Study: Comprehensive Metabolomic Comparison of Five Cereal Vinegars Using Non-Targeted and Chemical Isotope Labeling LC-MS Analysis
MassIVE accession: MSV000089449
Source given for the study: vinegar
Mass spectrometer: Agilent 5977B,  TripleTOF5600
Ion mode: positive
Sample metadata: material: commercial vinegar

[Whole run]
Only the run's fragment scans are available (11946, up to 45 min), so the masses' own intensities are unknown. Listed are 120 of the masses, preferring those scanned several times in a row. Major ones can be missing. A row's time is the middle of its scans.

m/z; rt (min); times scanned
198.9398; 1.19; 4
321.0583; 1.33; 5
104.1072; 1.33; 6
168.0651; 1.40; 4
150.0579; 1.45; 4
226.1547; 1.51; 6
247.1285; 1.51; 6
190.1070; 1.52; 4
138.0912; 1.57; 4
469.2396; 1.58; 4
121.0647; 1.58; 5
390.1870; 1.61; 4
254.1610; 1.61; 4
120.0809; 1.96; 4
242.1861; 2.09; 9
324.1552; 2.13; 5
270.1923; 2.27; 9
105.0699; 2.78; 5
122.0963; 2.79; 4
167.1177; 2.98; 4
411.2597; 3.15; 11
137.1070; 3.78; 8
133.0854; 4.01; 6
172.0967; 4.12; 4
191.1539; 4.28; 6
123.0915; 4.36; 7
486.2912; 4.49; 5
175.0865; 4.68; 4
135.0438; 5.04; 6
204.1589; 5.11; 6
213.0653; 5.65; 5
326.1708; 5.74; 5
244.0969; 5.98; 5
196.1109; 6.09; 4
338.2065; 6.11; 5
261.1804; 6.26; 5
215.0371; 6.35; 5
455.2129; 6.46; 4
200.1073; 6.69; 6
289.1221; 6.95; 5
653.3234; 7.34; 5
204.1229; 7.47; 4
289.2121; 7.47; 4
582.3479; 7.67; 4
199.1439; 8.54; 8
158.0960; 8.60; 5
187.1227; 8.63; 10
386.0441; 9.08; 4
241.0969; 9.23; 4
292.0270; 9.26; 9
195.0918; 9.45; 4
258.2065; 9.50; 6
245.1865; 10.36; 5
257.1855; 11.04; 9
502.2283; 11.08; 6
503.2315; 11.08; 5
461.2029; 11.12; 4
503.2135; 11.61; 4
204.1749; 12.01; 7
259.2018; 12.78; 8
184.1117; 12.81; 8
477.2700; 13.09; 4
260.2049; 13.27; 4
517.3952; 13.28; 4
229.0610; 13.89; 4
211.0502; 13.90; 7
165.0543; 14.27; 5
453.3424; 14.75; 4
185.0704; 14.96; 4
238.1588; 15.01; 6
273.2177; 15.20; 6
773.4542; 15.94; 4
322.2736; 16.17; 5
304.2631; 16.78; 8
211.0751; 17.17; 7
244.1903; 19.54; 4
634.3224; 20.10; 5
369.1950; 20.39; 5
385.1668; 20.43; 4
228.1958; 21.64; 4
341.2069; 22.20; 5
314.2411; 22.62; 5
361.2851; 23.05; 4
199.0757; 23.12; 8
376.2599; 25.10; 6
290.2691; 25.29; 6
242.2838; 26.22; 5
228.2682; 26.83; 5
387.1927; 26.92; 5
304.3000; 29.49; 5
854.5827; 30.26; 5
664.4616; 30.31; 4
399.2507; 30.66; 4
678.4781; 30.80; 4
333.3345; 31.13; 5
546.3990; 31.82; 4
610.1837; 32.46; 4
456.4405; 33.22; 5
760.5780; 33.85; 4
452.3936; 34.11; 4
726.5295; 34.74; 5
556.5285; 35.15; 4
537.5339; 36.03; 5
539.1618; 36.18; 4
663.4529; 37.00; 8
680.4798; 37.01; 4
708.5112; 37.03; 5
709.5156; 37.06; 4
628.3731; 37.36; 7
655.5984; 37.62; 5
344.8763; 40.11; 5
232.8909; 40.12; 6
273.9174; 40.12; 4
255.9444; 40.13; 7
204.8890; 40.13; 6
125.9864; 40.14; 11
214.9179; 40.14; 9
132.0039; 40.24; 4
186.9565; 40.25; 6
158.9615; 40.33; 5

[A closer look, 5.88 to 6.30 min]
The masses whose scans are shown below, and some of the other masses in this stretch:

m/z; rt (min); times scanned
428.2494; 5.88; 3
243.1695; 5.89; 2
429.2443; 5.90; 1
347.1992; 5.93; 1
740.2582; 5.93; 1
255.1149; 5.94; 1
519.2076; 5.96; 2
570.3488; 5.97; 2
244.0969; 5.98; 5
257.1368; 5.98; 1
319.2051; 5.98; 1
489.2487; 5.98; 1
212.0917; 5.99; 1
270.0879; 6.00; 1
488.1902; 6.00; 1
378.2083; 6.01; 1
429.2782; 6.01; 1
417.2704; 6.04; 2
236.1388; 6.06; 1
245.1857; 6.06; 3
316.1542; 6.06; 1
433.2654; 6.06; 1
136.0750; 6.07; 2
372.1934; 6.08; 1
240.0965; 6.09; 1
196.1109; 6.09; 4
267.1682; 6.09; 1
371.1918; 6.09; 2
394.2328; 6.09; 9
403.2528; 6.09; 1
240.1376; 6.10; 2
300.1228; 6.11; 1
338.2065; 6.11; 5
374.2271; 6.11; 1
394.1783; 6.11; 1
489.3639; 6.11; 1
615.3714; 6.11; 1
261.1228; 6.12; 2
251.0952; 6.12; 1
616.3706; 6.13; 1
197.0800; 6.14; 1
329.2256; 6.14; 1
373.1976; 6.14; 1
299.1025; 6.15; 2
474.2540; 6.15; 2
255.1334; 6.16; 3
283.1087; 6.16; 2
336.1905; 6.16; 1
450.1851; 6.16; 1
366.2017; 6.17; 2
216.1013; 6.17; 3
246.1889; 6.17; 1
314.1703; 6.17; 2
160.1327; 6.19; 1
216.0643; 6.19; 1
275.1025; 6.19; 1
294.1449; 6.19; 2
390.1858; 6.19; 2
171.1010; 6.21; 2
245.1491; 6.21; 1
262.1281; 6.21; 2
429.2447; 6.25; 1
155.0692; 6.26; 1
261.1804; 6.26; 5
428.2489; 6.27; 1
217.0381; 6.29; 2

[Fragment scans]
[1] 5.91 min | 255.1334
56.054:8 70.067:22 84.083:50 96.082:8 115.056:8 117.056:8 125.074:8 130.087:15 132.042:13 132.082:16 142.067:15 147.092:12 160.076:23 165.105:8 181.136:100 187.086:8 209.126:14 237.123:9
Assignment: Ion formula probably C12H19N2O4+. Some main peaks are unassigned, so the spectrum may be mixed.

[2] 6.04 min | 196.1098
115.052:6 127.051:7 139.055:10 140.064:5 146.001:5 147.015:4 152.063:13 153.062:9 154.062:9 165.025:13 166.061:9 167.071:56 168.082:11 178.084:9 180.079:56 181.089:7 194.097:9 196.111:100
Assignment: Precursor loses C3H6 to 154.062. Tentative formulas, best first: C7H19NO3P+ 0.17. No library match.

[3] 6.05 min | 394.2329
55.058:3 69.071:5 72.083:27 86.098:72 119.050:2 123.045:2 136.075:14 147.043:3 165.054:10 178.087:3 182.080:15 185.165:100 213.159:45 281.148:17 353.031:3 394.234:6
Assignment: Tentatively Leu-Val-Tyr, CC(C)CC(N)C(=O)NC(C(=O)NC(Cc1ccc(O)cc1)C(=O)O)C(C)C or a related isomer (C20H31N3O5, [M+H]+). (p = 0.52). Class: Polypeptides.
Annotated peaks:
  m/z 394.234 precursor
  m/z 213.159 C11H21N2O2+ (loss of C9H11NO3)
  m/z 185.165 C10H21N2O+
  m/z 182.080 C9H12NO3+
  m/z 165.054 C9H9O3+
  m/z 69.071 C5H9+
Possible structures for C20H31N3O5 [M+H]+ (probability):
  Leu-Val-Tyr, CC(C)CC(N)C(=O)NC(C(=O)NC(Cc1ccc(O)cc1)C(=O)O)C(C)C (37%)
  Ile-Val-Tyr, CCC(C)C(N)C(=O)NC(C(=O)NC(Cc1ccc(O)cc1)C(=O)O)C(C)C (12%)
  other (51%)

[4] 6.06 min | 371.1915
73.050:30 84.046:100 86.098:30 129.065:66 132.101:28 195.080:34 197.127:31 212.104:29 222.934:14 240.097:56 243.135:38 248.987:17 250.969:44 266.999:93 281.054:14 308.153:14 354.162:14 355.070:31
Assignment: Formula: undetermined. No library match.

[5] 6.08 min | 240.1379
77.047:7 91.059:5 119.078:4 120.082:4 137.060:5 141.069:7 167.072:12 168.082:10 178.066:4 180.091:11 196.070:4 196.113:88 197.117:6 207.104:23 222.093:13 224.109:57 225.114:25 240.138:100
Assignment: Ion formula probably C16H18NO+. (p = 0.73).
Annotated peaks:
  m/z 240.138 precursor
  m/z 224.109 C15H14NO+ (loss of CH4)
  m/z 207.104 C15H13N+•
  m/z 196.113 C14H14N+ (loss of C2H4O)
  m/z 178.066 C13H8N+
  m/z 168.082 C12H10N+ (loss of C4H8O)
  m/z 167.072 C12H9N+•
  m/z 120.082 C8H10N+ (loss of C8H8O)

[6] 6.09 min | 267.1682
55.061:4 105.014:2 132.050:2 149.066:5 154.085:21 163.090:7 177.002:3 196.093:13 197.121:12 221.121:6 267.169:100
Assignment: Ion formula probably C12H24N2NaO3+. Another ion of the same compound would help confirm this.

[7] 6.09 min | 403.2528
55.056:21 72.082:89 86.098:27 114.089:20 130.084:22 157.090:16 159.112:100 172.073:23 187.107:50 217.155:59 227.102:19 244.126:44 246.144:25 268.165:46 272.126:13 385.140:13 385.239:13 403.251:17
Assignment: Fragments with one fitting formula: 86.098 C5H12N+. Formula: undetermined. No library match.

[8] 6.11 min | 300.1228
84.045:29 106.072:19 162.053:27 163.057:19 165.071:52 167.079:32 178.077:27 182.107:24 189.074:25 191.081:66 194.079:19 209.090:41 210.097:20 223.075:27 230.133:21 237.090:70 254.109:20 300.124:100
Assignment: Composition C17H18NO4+; not identified further.

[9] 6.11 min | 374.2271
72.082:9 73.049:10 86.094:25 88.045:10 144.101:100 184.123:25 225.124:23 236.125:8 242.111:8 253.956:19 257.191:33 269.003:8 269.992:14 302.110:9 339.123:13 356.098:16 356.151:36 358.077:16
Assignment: Ion formula probably C17H32N3O6+. This spectrum alone may not be enough to confirm it.

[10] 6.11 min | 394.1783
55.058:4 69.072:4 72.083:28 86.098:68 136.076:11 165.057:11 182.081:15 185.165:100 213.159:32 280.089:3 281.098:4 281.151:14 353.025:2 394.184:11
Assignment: Ion formula probably C19H28N3O4S+. Another ion of the same compound would help confirm this. (p = 0.62).
Annotated peaks:
  m/z 394.184 precursor
  m/z 281.151 C14H21N2O4+ (loss of C5H7NS)
  m/z 213.159 C11H21N2O2+ (loss of C8H7NO2S)
  m/z 185.165 C10H21N2O+
  m/z 182.081 C9H12NO3+
  m/z 136.076 C8H10NO+

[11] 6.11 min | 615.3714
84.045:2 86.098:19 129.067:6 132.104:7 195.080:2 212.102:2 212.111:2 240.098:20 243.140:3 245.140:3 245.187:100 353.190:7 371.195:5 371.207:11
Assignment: Ion C28H51N6O9+, likely [M+H]+ of C28H50N6O9; structure open. (p = 0.74).
Annotated peaks:
  m/z 371.195 C16H27N4O6+
  m/z 245.187 C12H25N2O3+
  m/z 240.098 C10H14N3O4+
  m/z 129.067 C5H9N2O2+
Possible structures for C28H50N6O9 [M+H]+ (probability):
  CC(C)CC(N)C(=O)NC(CCC(=O)O)C(=O)NC(CCC(N)=O)C(=O)NC(CC(C)C)C(=O)NC(CC(C)C)C(=O)O (39%)
  other (61%)

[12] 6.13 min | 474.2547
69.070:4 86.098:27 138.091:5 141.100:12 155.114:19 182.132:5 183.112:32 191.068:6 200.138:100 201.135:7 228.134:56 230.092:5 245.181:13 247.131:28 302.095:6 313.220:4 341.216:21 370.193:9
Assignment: Ion C20H36N5O8+, likely [M+H]+ of C20H35N5O8; structure open.

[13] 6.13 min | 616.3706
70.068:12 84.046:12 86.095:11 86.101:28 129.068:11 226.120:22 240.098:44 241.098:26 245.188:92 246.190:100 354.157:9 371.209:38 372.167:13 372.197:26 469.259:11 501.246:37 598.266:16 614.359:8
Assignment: Ion formula probably C28H51N6O9+. The selected precursor is its M+1 isotope peak. (p = 0.68)

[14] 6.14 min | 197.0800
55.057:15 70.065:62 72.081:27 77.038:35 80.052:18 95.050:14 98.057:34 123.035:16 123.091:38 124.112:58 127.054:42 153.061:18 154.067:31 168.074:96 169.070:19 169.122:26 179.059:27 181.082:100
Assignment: Fragments with one fitting formula: 95.050 C6H7O+, 77.038 C6H5+. Formula: undetermined. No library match.

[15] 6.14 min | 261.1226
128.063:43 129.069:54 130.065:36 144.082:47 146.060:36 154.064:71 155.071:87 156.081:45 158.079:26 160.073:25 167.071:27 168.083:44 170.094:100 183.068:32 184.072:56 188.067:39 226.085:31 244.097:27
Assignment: Precursor loses NH3 to 244.097. Fragments with one fitting formula: 156.081 C11H10N+, 130.065 C9H8N+. Formula: undetermined. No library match.

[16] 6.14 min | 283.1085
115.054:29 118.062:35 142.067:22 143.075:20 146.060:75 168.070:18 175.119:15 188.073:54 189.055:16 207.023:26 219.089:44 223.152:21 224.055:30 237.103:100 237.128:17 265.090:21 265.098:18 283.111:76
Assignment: Precursor loses H2O to 265.098, CH2O2 to 237.103. Fragments with one fitting formula: 115.054 C9H7+. Tentative formulas, best first: C13H16FN2O4+ 0.08. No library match.

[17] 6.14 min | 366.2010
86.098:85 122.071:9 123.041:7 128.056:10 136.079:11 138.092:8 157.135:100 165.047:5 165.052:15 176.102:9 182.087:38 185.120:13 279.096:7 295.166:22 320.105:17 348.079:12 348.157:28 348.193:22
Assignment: Ion C18H28N3O5+, likely [M+H]+ of C18H27N3O5; structure open. (p = 0.81).
Annotated peaks:
  m/z 348.193 C18H26N3O4+ (loss of H2O)
  m/z 295.166 C15H23N2O4+ (loss of C3H5NO)
  m/z 279.096 C13H15N2O5+ (loss of C5H13N)
  m/z 185.120 C13H15N+•
  m/z 157.135 C8H17N2O+
  m/z 138.092 C8H12NO+
  m/z 123.041 C2H7N2O4+
  m/z 122.071 C6H8N3+
  m/z 86.098 C5H12N+
Possible structures for C18H27N3O5 [M+H]+ (probability):
  Leu-Ala-Tyr, CC(C)CC(N)C(=O)NC(C)C(=O)NC(Cc1ccc(O)cc1)C(=O)O (15%)
  Ala-Leu-Tyr, CC(C)CC(NC(=O)C(C)N)C(=O)NC(Cc1ccc(O)cc1)C(=O)O (13%)
  Ile-Ala-Tyr, CCC(C)C(N)C(=O)NC(C)C(=O)NC(Cc1ccc(O)cc1)C(=O)O (10%)
  Ala-Ile-Tyr, CCC(C)C(NC(=O)C(C)N)C(=O)NC(Cc1ccc(O)cc1)C(=O)O (7%)
  other (55%)

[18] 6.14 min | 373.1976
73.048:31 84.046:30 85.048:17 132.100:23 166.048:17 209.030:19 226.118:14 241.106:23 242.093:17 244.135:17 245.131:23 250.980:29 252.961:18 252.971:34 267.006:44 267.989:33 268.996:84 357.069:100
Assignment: Formula: undetermined. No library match.

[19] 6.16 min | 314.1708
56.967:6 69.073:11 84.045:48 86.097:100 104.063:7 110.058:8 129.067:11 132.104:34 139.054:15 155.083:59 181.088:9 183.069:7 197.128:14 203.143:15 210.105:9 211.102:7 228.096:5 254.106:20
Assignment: Ion formula probably C14H24N3O5+. (p = 0.54).
Annotated peaks:
  m/z 203.143 C12H17N3+•
  m/z 197.128 C10H17N2O2+ (loss of C4H7NO3)
  m/z 181.088 C10H13O3+ (loss of C4H11N3O2)
  m/z 155.083 C7H11N2O2+ (loss of C7H13NO3)
  m/z 139.054 C11H7+
  m/z 129.067 C5H9N2O2+ (loss of C9H15NO3)
  m/z 86.097 C5H12N+
  m/z 84.045 C4H6NO+

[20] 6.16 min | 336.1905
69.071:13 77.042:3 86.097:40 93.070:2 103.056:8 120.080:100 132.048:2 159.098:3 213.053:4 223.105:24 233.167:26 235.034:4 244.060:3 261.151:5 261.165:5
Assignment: Tentatively Leu-Phe-Gly, CC(C)CC(N)C(=O)NC(Cc1ccccc1)C(=O)NCC(=O)O or a related isomer (C17H25N3O4, [M+H]+). (p = 0.51). Class: Polypeptides. A better scan would help confirm this.
Annotated peaks:
  m/z 261.151 C16H21O3+ (loss of CH5N3O)
  m/z 120.080 C8H10N+
  m/z 86.097 C5H12N+
Possible structures for C17H25N3O4 [M+H]+ (probability):
  Leu-Phe-Gly, CC(C)CC(N)C(=O)NC(Cc1ccccc1)C(=O)NCC(=O)O (31%)
  Ile-Phe-Gly, CCC(C)C(N)C(=O)NC(Cc1ccccc1)C(=O)NCC(=O)O (5%)
  other (64%)

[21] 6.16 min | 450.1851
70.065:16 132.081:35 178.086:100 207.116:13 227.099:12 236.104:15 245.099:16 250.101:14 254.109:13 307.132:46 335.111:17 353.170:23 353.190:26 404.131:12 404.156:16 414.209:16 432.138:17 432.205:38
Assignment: Precursor loses HCl to 414.209. Fragments with one fitting formula: 132.081 C9H10N+, 70.065 C4H8N+. Formula: undetermined. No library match.

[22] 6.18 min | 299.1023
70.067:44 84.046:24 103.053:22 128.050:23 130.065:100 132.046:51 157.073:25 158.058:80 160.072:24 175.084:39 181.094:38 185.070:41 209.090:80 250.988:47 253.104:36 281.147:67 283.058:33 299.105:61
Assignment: Fragments with one fitting formula: 130.065 C9H8N+, 128.050 C9H6N+, 84.046 C4H6NO+. Formula: undetermined. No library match.

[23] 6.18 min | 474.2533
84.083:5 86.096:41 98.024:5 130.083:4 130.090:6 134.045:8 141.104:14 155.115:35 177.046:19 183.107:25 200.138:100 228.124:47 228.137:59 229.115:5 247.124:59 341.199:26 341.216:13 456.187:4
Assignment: Ion C20H36N5O8+, likely [M+H]+ of C20H35N5O8; structure open. (p = 0.90).
Annotated peaks:
  m/z 247.124 C17H15N2+
  m/z 229.115 C5H17N4O6+
  m/z 134.045 C4H8NO4+
  m/z 98.024 C4H4NO2+
  m/z 86.096 C5H12N+

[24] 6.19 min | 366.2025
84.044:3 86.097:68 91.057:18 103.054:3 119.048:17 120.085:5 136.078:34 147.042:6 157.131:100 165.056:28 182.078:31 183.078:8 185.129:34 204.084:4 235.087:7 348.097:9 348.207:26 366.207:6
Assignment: Composition C18H28N3O5+; not identified further. (p = 1.00). Class: Polypeptides.
Annotated peaks:
  m/z 366.207 precursor
  m/z 235.087 C15H11N2O+
  m/z 185.129 C9H17N2O2+ (loss of C9H11NO3)
  m/z 183.078 C8H11N2O3+ (loss of C10H17NO2)
  m/z 182.078 C4H12N3O5+ (loss of C14H16)
  m/z 165.056 C9H9O3+
  m/z 119.048 C6H5N3+•
  m/z 86.097 C5H12N+

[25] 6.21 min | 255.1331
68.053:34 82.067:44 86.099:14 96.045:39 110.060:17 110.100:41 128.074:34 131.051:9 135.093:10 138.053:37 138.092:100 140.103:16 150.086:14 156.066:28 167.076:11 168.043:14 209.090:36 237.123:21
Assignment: Ion C12H19N2O4+, likely [M+H]+ of C12H18N2O4; structure open.

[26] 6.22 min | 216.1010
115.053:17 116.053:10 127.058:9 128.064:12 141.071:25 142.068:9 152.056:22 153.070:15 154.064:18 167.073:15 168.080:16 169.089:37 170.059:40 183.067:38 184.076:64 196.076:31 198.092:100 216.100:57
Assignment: Precursor loses H2O to 198.092, CH4O to 184.076, C2H6O to 170.059, C2H5NO2 to 141.071. Fragments with one fitting formula: 141.071 C11H9+. Formula: undetermined. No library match.

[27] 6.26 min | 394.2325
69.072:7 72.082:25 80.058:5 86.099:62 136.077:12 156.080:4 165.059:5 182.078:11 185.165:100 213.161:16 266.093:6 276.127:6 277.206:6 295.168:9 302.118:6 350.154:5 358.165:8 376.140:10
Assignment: Ion C20H32N3O5+, likely [M+H]+ of C20H31N3O5; structure open. (p = 0.96). Class: Polypeptides.
Annotated peaks:
  m/z 213.161 C11H21N2O2+ (loss of C9H11NO3)
  m/z 185.165 C10H21N2O+
  m/z 182.078 C4H12N3O5+
  m/z 136.077 C8H10NO+
  m/z 72.082 C4H10N+
Possible structures for C20H31N3O5 [M+H]+ (probability):
  Val-Ile-Tyr, CCC(C)C(NC(=O)C(N)C(C)C)C(=O)NC(Cc1ccc(O)cc1)C(=O)O (24%)
  Val-Leu-Tyr, CC(C)CC(NC(=O)C(N)C(C)C)C(=O)NC(Cc1ccc(O)cc1)C(=O)O (4%)
  other (72%)

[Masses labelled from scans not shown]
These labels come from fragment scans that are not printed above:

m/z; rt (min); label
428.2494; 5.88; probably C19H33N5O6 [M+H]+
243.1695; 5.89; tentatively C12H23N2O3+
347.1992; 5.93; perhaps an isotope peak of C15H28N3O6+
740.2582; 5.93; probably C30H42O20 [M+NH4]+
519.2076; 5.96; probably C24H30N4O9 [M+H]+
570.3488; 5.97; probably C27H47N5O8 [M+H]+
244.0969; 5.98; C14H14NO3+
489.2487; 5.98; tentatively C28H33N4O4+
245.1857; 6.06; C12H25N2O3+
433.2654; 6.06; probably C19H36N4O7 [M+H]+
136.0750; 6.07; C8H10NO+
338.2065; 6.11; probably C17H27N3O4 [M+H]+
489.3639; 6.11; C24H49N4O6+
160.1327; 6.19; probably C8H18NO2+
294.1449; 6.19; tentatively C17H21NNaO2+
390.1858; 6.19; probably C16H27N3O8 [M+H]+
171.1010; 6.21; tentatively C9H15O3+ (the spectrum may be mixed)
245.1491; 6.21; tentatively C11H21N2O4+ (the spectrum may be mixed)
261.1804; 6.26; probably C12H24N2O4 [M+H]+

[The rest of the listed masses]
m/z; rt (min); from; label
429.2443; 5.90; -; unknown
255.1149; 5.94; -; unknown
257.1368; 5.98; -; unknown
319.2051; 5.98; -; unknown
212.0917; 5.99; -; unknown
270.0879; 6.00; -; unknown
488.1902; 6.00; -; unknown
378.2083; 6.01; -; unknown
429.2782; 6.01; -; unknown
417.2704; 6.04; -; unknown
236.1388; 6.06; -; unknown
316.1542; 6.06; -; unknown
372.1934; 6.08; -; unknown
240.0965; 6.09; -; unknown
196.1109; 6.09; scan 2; unknown
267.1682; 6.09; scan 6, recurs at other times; tentatively C12H24N2NaO3+ (perhaps background, or a peak's tail)
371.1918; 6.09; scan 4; unknown
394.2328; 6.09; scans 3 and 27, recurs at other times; tentatively Leu-Val-Tyr or an isomer, C20H31N3O5 [M+H]+ (perhaps background, or a peak's tail)
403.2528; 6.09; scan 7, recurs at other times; unknown (perhaps background, or a peak's tail)
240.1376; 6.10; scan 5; tentatively C16H18NO+
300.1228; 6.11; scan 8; probably C17H18NO4+
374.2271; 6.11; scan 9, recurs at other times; tentatively C17H32N3O6+ (perhaps background, or a peak's tail)
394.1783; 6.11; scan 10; tentatively C19H28N3O4S+
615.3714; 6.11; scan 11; probably C28H50N6O9 [M+H]+
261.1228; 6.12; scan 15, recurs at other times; unknown (perhaps background, or a peak's tail)
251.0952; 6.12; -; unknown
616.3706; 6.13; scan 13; perhaps an isotope peak of C28H51N6O9+
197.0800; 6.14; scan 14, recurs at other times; unknown (perhaps background, or a peak's tail)
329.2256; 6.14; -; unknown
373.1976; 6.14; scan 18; unknown
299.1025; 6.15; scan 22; unknown
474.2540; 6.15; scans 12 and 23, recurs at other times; probably C20H35N5O8 [M+H]+ (perhaps background, or a peak's tail)
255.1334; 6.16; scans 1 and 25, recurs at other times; probably C12H18N2O4 [M+H]+ (perhaps background, or a peak's tail)
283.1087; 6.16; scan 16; unknown
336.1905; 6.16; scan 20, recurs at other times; tentatively Leu-Phe-Gly or an isomer, C17H25N3O4 [M+H]+ (perhaps background, or a peak's tail)
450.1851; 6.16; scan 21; unknown
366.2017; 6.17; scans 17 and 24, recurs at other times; probably C18H27N3O5 [M+H]+ (perhaps background, or a peak's tail)
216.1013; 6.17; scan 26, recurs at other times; unknown (perhaps background, or a peak's tail)
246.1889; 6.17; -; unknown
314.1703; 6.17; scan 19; tentatively C14H24N3O5+
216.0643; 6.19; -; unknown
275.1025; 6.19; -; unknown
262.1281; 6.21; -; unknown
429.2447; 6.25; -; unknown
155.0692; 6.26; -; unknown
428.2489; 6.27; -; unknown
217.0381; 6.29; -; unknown